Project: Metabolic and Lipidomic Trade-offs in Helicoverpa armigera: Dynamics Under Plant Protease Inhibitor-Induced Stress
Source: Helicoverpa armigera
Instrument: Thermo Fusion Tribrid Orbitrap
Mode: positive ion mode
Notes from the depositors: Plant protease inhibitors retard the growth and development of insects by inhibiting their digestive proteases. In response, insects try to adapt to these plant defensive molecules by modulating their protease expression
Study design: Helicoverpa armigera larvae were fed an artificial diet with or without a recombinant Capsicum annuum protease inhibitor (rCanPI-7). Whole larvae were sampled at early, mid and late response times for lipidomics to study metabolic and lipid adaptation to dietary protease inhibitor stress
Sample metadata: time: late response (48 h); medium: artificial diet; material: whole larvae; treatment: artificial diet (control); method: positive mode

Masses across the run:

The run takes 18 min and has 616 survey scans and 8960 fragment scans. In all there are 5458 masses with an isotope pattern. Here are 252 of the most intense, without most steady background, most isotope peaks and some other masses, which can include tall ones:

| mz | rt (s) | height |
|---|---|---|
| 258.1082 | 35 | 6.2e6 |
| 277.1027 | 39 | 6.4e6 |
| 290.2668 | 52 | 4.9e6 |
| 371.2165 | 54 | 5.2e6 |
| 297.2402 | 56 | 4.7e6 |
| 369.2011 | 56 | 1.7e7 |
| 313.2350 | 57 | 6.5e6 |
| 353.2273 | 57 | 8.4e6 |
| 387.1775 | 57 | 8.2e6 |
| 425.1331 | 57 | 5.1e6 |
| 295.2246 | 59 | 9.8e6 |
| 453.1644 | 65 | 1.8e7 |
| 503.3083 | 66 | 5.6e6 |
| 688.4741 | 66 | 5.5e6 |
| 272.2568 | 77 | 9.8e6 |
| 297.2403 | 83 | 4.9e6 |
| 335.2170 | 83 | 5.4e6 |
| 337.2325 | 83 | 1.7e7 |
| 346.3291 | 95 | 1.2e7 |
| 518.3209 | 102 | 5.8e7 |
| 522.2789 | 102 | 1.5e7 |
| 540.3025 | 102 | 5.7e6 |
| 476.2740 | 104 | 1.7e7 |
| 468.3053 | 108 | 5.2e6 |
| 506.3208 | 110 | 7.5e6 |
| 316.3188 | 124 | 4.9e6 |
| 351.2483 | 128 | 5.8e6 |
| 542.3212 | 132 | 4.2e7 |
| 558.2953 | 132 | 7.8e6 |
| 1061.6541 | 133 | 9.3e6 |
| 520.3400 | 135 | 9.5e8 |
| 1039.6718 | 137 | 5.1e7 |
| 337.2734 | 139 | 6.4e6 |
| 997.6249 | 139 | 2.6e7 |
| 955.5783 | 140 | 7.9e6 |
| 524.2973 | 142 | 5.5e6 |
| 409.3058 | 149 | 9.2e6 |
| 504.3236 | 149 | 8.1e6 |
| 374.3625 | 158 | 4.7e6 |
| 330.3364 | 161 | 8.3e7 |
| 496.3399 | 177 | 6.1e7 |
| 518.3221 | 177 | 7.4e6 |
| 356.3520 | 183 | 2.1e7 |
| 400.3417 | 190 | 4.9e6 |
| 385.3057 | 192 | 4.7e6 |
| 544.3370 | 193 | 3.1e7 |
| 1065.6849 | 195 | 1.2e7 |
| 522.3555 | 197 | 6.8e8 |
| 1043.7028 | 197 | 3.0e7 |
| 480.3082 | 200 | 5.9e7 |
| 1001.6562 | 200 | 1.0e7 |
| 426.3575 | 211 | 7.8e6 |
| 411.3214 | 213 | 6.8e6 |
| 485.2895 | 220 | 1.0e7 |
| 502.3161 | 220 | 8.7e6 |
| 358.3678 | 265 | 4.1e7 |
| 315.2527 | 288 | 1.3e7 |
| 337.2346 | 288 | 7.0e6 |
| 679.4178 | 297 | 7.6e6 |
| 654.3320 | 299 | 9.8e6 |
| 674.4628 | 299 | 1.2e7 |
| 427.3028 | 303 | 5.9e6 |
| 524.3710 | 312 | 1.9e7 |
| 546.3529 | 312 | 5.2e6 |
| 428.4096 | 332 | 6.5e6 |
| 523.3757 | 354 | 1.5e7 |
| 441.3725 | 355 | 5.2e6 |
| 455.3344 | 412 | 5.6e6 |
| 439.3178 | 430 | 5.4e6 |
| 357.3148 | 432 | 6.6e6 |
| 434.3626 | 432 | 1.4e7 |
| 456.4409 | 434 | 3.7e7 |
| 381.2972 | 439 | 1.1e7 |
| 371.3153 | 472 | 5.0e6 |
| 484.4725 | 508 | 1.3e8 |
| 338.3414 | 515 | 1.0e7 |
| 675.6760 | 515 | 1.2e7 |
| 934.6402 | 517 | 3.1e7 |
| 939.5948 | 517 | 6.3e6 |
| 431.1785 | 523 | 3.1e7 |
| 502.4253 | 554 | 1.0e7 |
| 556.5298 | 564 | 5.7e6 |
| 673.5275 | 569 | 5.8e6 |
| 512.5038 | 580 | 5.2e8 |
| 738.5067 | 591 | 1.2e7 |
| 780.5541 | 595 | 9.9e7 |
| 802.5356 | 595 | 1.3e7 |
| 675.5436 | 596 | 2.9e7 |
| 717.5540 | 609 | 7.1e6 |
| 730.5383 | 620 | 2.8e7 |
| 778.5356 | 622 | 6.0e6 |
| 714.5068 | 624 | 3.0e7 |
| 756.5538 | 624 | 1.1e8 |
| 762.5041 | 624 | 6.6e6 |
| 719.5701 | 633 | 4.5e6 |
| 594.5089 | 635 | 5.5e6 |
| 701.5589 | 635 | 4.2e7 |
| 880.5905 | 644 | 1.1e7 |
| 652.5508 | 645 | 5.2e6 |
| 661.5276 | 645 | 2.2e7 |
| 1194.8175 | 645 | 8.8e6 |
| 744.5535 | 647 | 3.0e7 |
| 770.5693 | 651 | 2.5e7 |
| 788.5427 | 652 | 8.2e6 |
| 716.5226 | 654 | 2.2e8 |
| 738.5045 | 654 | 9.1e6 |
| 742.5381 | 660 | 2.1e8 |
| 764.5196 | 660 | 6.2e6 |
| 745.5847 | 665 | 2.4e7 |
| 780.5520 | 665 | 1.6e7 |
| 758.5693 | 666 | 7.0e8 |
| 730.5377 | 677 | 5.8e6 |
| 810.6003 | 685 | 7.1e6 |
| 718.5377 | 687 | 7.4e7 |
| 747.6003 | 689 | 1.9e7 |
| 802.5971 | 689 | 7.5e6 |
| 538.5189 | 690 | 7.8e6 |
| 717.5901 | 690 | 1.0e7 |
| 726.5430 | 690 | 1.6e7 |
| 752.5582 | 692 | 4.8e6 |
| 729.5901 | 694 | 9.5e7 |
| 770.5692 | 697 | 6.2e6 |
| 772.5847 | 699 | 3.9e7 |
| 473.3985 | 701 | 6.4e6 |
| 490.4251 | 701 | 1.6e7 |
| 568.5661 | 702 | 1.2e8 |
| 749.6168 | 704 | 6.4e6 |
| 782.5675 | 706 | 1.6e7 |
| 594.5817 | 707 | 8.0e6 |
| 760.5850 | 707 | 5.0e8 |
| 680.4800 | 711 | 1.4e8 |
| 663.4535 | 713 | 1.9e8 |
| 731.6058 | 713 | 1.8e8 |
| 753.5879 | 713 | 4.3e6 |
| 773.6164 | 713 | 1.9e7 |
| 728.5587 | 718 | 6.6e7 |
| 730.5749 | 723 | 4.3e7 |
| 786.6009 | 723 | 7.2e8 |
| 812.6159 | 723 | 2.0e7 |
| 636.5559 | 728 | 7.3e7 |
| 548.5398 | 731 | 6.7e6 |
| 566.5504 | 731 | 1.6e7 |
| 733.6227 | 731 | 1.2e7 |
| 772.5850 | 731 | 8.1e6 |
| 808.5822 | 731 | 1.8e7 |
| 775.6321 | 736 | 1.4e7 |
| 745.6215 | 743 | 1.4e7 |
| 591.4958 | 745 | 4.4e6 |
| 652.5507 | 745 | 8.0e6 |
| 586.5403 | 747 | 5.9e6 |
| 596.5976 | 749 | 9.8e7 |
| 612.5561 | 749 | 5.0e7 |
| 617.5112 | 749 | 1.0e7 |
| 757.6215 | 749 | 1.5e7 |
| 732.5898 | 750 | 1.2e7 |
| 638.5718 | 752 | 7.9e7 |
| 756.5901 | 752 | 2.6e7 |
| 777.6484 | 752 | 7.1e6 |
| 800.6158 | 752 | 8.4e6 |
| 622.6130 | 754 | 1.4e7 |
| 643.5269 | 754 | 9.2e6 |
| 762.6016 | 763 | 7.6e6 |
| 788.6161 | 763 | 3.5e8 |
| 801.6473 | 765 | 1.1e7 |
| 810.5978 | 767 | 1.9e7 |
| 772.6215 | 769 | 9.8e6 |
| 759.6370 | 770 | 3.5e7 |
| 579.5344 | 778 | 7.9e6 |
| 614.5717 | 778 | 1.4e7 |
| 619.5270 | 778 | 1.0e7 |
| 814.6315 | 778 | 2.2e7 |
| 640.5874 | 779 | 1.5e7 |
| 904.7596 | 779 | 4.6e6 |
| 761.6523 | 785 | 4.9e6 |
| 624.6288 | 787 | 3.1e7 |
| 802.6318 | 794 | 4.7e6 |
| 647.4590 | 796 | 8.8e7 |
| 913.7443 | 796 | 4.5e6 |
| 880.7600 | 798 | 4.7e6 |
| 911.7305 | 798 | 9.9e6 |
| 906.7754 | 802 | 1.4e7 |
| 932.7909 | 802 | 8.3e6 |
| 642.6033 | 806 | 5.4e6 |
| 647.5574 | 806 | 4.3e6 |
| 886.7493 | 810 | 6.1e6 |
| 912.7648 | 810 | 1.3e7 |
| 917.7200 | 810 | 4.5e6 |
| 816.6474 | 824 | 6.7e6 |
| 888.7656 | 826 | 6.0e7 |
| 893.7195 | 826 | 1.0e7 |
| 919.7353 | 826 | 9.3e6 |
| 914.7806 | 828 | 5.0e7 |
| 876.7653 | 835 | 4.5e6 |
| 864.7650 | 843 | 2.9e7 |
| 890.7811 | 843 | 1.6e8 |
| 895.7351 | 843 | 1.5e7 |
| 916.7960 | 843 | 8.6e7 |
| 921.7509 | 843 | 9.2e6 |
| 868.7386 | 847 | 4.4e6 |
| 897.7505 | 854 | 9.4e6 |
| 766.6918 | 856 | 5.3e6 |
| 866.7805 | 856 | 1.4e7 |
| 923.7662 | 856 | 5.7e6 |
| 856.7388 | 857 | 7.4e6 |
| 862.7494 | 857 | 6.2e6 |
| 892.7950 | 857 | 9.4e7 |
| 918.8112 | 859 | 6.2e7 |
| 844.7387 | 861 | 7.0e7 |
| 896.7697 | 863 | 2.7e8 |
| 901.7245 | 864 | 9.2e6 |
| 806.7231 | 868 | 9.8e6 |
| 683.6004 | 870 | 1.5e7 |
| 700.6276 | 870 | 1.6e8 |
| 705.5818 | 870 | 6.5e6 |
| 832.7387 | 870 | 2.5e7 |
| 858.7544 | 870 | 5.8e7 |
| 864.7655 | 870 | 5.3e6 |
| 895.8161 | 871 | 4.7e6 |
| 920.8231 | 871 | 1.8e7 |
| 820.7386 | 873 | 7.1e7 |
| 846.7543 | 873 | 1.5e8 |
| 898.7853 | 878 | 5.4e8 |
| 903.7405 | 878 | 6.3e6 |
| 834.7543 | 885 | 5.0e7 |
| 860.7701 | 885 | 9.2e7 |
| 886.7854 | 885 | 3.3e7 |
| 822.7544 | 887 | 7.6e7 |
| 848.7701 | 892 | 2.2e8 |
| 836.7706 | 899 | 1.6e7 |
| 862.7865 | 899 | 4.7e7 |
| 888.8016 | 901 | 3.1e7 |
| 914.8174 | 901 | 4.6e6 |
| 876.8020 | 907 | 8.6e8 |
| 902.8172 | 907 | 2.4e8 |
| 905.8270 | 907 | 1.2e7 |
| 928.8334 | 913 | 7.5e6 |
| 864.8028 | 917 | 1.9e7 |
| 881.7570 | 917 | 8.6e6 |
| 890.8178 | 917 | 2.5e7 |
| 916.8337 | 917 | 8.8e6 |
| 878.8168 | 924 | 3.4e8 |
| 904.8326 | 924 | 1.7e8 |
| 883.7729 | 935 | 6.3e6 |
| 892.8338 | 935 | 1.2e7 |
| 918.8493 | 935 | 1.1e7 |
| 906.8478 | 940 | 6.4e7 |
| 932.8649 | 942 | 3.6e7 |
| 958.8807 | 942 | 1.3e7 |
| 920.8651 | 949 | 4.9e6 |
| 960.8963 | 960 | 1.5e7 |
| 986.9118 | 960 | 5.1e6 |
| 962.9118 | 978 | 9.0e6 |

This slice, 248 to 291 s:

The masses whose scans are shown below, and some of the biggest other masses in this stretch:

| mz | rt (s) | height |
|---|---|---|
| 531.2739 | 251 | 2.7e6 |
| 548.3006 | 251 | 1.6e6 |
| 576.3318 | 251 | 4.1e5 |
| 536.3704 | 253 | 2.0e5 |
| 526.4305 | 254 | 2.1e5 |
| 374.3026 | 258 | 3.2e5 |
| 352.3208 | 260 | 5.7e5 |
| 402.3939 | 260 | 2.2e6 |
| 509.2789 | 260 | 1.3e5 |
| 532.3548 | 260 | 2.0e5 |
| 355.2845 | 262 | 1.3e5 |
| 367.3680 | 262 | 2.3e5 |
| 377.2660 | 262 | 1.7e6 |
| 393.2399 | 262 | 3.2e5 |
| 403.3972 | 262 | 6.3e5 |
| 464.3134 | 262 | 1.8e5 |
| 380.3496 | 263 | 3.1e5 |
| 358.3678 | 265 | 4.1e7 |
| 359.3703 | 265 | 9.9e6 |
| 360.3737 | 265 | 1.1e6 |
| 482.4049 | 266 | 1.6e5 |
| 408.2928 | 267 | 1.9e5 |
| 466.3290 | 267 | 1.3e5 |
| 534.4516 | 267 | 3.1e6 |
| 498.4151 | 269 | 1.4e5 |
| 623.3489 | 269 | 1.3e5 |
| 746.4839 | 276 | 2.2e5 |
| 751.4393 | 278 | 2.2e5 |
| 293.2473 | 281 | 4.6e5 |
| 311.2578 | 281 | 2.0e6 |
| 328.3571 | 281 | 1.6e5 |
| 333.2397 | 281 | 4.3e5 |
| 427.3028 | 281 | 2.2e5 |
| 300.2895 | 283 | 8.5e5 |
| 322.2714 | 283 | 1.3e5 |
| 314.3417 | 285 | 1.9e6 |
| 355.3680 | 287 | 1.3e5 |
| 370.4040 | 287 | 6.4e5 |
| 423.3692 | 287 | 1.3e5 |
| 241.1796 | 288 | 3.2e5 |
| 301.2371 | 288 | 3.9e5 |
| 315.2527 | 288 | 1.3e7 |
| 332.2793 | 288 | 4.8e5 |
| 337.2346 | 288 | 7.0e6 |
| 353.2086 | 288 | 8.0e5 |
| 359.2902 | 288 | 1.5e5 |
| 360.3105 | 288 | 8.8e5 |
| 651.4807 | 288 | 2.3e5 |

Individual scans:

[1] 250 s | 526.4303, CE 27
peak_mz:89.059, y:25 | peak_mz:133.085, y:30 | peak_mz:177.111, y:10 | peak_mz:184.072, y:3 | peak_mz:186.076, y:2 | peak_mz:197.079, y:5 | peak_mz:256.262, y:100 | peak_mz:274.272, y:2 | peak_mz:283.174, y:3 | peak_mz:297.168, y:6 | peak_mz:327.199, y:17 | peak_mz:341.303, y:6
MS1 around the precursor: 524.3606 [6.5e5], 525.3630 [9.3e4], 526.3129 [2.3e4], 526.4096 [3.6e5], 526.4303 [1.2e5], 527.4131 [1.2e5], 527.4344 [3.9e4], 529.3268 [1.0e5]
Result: Tentative composition C27H60NO8+. Estimated probability 0.75. The spectrum may be mixed.
Fragment ions:
  197.079: C10H13O4+
  256.262: C16H34NO+
  327.199: C14H31O8+

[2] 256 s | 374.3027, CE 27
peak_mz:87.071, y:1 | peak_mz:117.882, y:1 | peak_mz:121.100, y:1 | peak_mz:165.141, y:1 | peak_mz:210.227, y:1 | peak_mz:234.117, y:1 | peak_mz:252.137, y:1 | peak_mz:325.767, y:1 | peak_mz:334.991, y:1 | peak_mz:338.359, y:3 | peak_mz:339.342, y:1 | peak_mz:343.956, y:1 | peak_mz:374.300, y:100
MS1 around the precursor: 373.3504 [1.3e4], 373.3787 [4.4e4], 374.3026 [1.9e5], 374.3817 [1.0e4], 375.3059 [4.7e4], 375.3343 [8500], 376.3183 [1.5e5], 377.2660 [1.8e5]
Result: Ion formula C22H41NNaO2+; adduct and structure open. This ion alone may not settle the call.

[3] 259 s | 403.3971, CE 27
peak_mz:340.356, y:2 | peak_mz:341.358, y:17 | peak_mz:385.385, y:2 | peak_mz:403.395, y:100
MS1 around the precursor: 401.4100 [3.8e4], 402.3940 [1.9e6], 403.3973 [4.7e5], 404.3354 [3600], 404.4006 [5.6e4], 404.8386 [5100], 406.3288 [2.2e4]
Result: Tentative composition C24H52NO3+. The selected precursor is its M+1 isotope peak.

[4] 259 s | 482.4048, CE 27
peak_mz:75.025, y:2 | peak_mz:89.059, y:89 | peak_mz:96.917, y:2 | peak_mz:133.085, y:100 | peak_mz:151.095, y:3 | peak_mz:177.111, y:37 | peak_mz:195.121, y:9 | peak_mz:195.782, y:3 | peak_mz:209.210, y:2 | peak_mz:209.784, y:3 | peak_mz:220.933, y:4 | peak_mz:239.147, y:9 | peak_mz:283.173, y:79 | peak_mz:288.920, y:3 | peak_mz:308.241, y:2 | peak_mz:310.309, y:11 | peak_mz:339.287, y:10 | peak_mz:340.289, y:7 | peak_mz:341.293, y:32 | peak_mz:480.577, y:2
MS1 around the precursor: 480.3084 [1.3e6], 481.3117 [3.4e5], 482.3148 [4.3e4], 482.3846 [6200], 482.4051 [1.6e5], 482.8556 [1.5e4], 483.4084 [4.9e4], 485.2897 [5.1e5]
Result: Ion C25H56NO7+, likely [M+NH4]+ of C25H52O7; structure open. Estimated probability 0.86. Class: Organooxygen compounds.
Fragment ions:
  195.121: C8H19O5+
  239.147: C10H23O6+
  283.173: C12H27O7+
Ranked candidates for C25H52O7 [M+NH4]+:
  CCCCCCCCCCCCCOCCOCCOCCOCCOCCOCCO, p=27%
  CCCCCCCCCCCC(C)OCCOCCOCCOCCOCCOCCO (in silico), p=8%
  not listed, p=65%

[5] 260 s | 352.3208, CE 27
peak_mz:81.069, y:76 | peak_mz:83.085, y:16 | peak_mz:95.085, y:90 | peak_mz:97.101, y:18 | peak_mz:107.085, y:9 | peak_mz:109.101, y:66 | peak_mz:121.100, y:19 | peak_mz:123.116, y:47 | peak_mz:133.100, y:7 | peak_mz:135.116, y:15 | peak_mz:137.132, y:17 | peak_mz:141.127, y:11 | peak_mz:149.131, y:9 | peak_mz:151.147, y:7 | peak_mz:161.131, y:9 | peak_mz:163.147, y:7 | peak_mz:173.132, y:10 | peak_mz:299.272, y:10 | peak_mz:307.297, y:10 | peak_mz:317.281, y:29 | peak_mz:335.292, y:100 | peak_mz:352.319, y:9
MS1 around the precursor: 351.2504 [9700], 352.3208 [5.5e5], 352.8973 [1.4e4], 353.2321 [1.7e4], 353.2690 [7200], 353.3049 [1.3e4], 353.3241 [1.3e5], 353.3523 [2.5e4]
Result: A weak lead: FA 22:3, C22H38O2, [M+NH4]+. Estimated probability 0.55.
Fragment ions:
  81.069: C6H9+
  83.085: C6H11+
  95.085: C7H11+
  97.101: C7H13+
  107.085: C8H11+
  109.101: C8H13+
  121.100: C9H13+
  123.116: C9H15+
  133.100: C10H13+
  135.116: C10H15+
  137.132: C10H17+
  141.127: C9H17O+
  149.131: C11H17+
  151.147: C11H19+
  161.131: C12H17+
  163.147: C12H19+
  173.132: C13H17+
  299.272: C22H35+
  307.297: C21H39O+
  317.281: C22H37O+
  335.292: C22H39O2+
  352.319: C22H42NO2+ (precursor)

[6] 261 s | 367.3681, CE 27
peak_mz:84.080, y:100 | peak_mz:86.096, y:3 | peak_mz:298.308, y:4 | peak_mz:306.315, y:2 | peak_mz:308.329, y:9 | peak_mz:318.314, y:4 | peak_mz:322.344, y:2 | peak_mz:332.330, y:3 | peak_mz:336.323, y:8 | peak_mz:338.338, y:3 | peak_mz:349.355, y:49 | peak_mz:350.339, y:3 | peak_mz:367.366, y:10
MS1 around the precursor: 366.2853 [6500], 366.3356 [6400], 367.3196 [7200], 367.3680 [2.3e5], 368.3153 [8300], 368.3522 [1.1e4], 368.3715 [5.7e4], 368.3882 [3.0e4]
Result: Ion formula C23H47N2O+; adduct and structure open. Estimated probability 0.99.
Fragment ions:
  84.080: C5H10N+
  308.329: C21H42N+
  318.314: C22H40N+
  336.323: C22H42NO+
  349.355: C23H45N2+
  367.366: C23H47N2O+ (precursor)

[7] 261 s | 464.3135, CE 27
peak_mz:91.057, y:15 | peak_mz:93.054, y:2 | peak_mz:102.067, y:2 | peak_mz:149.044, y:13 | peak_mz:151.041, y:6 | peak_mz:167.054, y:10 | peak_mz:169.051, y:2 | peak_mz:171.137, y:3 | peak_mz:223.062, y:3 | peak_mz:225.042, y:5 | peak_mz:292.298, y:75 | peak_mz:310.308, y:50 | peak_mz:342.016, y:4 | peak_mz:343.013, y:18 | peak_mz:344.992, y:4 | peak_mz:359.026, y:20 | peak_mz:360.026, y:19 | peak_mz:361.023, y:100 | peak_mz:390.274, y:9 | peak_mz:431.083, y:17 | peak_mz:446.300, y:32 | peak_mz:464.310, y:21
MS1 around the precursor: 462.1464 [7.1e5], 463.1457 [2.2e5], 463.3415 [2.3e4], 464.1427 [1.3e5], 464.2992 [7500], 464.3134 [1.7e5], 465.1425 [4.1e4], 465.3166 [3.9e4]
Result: Ion formula C23H47NO6P+; adduct and structure open.

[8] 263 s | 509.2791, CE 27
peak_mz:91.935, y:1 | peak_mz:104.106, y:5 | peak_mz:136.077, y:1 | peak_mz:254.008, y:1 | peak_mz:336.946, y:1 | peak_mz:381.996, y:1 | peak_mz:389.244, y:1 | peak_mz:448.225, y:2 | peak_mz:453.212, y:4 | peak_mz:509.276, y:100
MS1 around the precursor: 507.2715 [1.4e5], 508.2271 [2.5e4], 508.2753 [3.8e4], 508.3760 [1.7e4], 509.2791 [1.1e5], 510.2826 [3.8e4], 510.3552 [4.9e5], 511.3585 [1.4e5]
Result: Tentative composition C29H40NaO6+. The selected precursor is its M+2 isotope peak.

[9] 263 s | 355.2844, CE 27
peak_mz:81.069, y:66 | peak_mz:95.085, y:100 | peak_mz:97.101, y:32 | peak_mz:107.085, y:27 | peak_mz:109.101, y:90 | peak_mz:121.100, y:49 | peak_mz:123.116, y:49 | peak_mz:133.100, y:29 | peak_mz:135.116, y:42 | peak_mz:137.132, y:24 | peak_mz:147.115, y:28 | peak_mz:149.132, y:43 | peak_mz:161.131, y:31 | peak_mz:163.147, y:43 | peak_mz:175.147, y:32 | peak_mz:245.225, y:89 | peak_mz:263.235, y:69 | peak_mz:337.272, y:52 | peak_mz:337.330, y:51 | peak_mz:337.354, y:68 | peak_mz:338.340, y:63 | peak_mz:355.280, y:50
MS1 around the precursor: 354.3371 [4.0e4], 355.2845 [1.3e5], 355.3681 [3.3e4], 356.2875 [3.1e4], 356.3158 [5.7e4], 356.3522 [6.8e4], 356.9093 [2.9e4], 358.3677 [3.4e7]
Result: Tentative: MG 18:2 (C21H38O4, [M+H]+).
Fragment ions:
  81.069: C6H9+
  95.085: C7H11+
  97.101: C7H13+
  107.085: C8H11+
  109.101: C8H13+
  121.100: C9H13+
  123.116: C9H15+
  133.100: C10H13+
  135.116: C10H15+
  137.132: C10H17+
  147.115: C11H15+
  149.132: C11H17+
  161.131: C12H17+
  163.147: C12H19+
  175.147: C13H19+
  245.225: C18H29+
  263.235: C18H31O+
  337.272: C21H37O3+
  355.280: C21H39O4+ (precursor)

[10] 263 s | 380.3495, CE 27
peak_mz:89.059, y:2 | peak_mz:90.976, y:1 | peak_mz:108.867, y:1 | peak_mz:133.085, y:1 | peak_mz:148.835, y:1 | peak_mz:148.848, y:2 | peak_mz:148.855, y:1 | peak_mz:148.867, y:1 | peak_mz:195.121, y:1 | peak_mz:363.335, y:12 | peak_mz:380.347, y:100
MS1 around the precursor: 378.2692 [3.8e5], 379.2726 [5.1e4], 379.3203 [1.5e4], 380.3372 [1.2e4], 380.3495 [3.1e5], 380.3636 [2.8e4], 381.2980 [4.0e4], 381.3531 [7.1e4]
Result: Ion formula C22H47NNaO2+; adduct and structure open. This ion alone may not settle the call.

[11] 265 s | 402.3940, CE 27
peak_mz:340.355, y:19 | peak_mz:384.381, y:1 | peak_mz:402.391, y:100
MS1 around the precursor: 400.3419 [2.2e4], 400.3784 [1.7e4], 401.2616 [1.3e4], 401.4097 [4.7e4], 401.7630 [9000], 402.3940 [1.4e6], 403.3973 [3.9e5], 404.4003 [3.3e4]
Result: Ion C24H52NO3+, likely [M+H]+ of C24H51NO3; structure open. Estimated probability 0.95. Class: Organonitrogen compounds.
Fragment ions:
  340.355: C22H46NO+
  384.381: C24H50NO2+
  402.391: C24H52NO3+ (precursor)
Ranked candidates for C24H51NO3 [M+H]+:
  2-[2-(2-hydroxyethoxy)ethyl-octadecylamino]ethanol, CCCCCCCCCCCCCCCCCCN(CCO)CCOCCO, p=49%
  not listed, p=51%

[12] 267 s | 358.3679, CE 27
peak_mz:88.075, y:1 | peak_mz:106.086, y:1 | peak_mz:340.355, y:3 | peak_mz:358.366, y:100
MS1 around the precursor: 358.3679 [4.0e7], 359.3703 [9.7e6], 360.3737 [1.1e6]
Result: Ion formula C22H48NO2+; adduct and structure open. Estimated probability 1.00.
Fragment ions:
  340.355: C22H46NO+
  358.366: C22H48NO2+ (precursor)

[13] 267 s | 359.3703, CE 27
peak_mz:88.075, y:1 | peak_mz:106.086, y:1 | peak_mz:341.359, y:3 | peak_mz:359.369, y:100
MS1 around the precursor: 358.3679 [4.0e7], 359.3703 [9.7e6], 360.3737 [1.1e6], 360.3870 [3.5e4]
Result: Tentative composition C22H48NO2+. The selected precursor is its M+1 isotope peak.

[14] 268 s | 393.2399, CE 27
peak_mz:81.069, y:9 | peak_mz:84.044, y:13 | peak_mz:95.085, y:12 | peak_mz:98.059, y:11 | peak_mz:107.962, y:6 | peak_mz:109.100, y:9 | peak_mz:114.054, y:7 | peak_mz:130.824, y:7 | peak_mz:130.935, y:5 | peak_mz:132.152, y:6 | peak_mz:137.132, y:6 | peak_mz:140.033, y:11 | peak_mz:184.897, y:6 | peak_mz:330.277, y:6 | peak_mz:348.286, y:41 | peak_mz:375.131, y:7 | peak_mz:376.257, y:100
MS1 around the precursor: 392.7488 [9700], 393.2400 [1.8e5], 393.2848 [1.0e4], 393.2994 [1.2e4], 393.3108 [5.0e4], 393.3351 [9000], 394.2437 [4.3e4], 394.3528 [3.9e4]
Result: Ion formula C21H38KO4+; adduct and structure open. This ion alone may not settle the call. Much of the strong signal is not assigned to this ion.

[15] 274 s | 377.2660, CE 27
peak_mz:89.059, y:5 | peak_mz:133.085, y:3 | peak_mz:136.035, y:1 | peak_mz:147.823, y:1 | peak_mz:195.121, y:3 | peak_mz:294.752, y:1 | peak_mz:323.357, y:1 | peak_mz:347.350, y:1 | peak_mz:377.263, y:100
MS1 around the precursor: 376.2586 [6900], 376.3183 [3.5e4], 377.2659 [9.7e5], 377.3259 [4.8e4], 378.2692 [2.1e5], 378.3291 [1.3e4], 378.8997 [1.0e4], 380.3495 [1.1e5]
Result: Probably MG 18:2, C21H38O4, as [M+Na]+. This ion alone may not settle the call. Estimated probability 0.88.

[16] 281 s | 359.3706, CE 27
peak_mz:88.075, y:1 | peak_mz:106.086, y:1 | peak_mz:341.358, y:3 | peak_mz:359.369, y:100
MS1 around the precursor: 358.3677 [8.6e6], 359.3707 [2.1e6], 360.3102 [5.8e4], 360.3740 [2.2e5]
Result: Ion formula C22H48NO2+; adduct and structure open. The selected precursor is its M+1 isotope peak.

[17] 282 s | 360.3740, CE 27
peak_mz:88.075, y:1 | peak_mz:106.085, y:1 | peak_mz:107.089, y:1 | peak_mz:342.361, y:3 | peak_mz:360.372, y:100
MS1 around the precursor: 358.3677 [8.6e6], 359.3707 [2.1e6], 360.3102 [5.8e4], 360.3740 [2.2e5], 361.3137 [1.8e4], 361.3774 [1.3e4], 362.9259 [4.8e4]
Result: Tentative composition C22H48NO2+. The selected precursor is its M+2 isotope peak.

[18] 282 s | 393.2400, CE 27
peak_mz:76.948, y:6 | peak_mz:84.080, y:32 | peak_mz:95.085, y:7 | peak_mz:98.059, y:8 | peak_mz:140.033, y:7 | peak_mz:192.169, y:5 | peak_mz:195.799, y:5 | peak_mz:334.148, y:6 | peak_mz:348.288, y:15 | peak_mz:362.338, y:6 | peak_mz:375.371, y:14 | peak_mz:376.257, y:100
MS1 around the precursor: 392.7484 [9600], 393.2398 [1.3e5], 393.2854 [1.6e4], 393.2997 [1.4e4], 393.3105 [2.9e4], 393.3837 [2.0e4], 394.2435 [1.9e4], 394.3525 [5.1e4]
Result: Elutes with scan 15, and the two masses fit one molecule, C21H38O4, as [M+Na]+ there and [M+K]+ here. Without that clue: Small ions: 95.085 C7H11+, 84.080 C5H10N+.

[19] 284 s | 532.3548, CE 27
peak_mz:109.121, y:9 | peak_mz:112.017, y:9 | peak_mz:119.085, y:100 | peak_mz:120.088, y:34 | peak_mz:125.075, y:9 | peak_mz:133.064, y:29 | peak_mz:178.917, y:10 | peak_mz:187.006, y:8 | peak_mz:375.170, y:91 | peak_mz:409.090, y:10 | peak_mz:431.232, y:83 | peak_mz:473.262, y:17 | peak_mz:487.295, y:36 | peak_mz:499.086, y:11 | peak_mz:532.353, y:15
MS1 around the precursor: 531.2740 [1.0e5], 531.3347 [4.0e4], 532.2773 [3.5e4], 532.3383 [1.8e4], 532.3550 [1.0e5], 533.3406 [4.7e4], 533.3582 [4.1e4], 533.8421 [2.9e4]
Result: Tentative composition C31H48NO6+. The selected precursor is its M+2 isotope peak.

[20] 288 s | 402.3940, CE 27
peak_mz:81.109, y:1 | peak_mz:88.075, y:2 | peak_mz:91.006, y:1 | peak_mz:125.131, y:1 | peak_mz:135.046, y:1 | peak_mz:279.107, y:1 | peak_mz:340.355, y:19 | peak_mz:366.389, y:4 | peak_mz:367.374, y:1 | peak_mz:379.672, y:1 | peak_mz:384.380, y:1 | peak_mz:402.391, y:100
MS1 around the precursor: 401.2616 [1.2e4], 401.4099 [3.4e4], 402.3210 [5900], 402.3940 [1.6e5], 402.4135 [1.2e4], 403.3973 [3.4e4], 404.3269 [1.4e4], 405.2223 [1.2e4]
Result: Ion formula C24H52NO3+; adduct and structure open. This scan alone may not settle the call. Estimated probability 0.97.
Fragment ions:
  88.075: C4H10NO+
  340.355: C22H46NO+
  402.391: C24H52NO3+ (precursor)

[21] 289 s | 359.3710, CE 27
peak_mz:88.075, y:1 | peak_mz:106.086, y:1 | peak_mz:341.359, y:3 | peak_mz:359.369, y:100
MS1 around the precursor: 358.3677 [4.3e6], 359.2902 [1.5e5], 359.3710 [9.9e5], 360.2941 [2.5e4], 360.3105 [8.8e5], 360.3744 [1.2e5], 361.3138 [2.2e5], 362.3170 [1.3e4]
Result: Ion formula C22H48NO2+; adduct and structure open. The selected precursor is its M+1 isotope peak.

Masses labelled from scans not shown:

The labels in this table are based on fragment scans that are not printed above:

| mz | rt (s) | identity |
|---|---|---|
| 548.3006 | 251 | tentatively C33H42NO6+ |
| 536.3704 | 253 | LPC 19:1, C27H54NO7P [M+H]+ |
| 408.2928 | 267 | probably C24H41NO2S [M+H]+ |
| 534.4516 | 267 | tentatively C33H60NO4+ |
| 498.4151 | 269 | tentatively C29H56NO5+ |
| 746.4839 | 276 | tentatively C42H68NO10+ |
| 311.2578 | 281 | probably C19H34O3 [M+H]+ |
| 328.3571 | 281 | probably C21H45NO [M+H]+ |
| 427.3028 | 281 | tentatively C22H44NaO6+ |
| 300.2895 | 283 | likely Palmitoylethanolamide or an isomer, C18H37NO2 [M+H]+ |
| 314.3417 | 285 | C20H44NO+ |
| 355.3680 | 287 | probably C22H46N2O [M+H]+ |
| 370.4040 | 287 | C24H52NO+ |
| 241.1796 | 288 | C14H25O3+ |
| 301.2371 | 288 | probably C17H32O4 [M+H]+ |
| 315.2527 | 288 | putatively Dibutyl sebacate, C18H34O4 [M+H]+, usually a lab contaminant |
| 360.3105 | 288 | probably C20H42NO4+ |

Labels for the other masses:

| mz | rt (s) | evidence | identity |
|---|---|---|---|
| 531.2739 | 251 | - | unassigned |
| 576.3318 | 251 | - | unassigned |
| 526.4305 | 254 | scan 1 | tentatively C27H60NO8+ (the spectrum may be mixed) |
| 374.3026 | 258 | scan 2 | probably C22H41NNaO2+ |
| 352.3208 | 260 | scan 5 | tentatively FA 22:3, C22H38O2 [M+NH4]+ |
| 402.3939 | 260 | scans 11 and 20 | probably C24H51NO3 [M+H]+ |
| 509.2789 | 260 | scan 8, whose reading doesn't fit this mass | unassigned |
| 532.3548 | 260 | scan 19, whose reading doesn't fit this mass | unassigned |
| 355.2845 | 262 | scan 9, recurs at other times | tentatively MG 18:2 or an isomer, C21H38O4 [M+H]+ (perhaps background, or a peak's tail) |
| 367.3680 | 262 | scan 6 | C23H47N2O+ |
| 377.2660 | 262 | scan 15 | likely MG 18:2, C21H38O4 [M+Na]+ |
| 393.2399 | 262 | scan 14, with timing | probably [M+K]+ of the molecule that gives 377.2660 (likely MG 18:2) |
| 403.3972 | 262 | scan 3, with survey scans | probably an isotope peak of 402.3939 |
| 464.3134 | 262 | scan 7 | probably C23H47NO6P+ |
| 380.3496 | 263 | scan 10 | probably C22H47NNaO2+ |
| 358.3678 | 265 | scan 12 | C22H48NO2+ |
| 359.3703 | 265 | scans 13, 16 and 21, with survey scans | probably an isotope peak of 358.3678 |
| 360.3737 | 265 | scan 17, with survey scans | probably an isotope peak of 358.3678 |
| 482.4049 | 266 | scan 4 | probably C25H52O7 [M+NH4]+ |
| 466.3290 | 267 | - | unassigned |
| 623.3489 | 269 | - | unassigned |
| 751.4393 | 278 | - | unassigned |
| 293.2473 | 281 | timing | probably [M+H-H2O]+ of the molecule that gives 311.2578 (C19H34O3) |
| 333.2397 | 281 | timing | probably [M+Na]+ of the molecule that gives 311.2578 (C19H34O3) |
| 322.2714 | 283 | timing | probably [M+Na]+ of the molecule that gives 300.2895 (likely Palmitoylethanolamide or an isomer) |
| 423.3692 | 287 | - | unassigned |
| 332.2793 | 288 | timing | probably [M+NH4]+ of the molecule that gives 315.2527 (putatively Dibutyl sebacate), usually a lab contaminant |
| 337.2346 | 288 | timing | probably [M+Na]+ of the molecule that gives 315.2527 (putatively Dibutyl sebacate), usually a lab contaminant |
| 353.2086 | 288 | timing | probably [M+K]+ of the molecule that gives 315.2527 (putatively Dibutyl sebacate), usually a lab contaminant |
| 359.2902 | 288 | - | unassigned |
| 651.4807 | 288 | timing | probably [2M+Na]+ of the molecule that gives 315.2527 (putatively Dibutyl sebacate), usually a lab contaminant |

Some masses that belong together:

- At 262 s, 2 masses probably come from one molecule, likely MG 18:2 (C21H38O4): 377.2660 [M+Na]+ and 393.2399 [M+K]+.
- At 281 s, 3 masses probably come from one molecule, C19H34O3: 311.2578 [M+H]+, 333.2397 [M+Na]+ and 293.2473 [M+H-H2O]+.
- At 283 s, 2 masses probably come from one molecule, likely Palmitoylethanolamide or an isomer (C18H37NO2): 300.2895 [M+H]+ and 322.2714 [M+Na]+.
- At 288 s, 5 masses probably come from one molecule, putatively Dibutyl sebacate (C18H34O4), usually a lab contaminant: 315.2527 [M+H]+, 337.2346 [M+Na]+, 332.2793 [M+NH4]+, 353.2086 [M+K]+ and 651.4807 [2M+Na]+.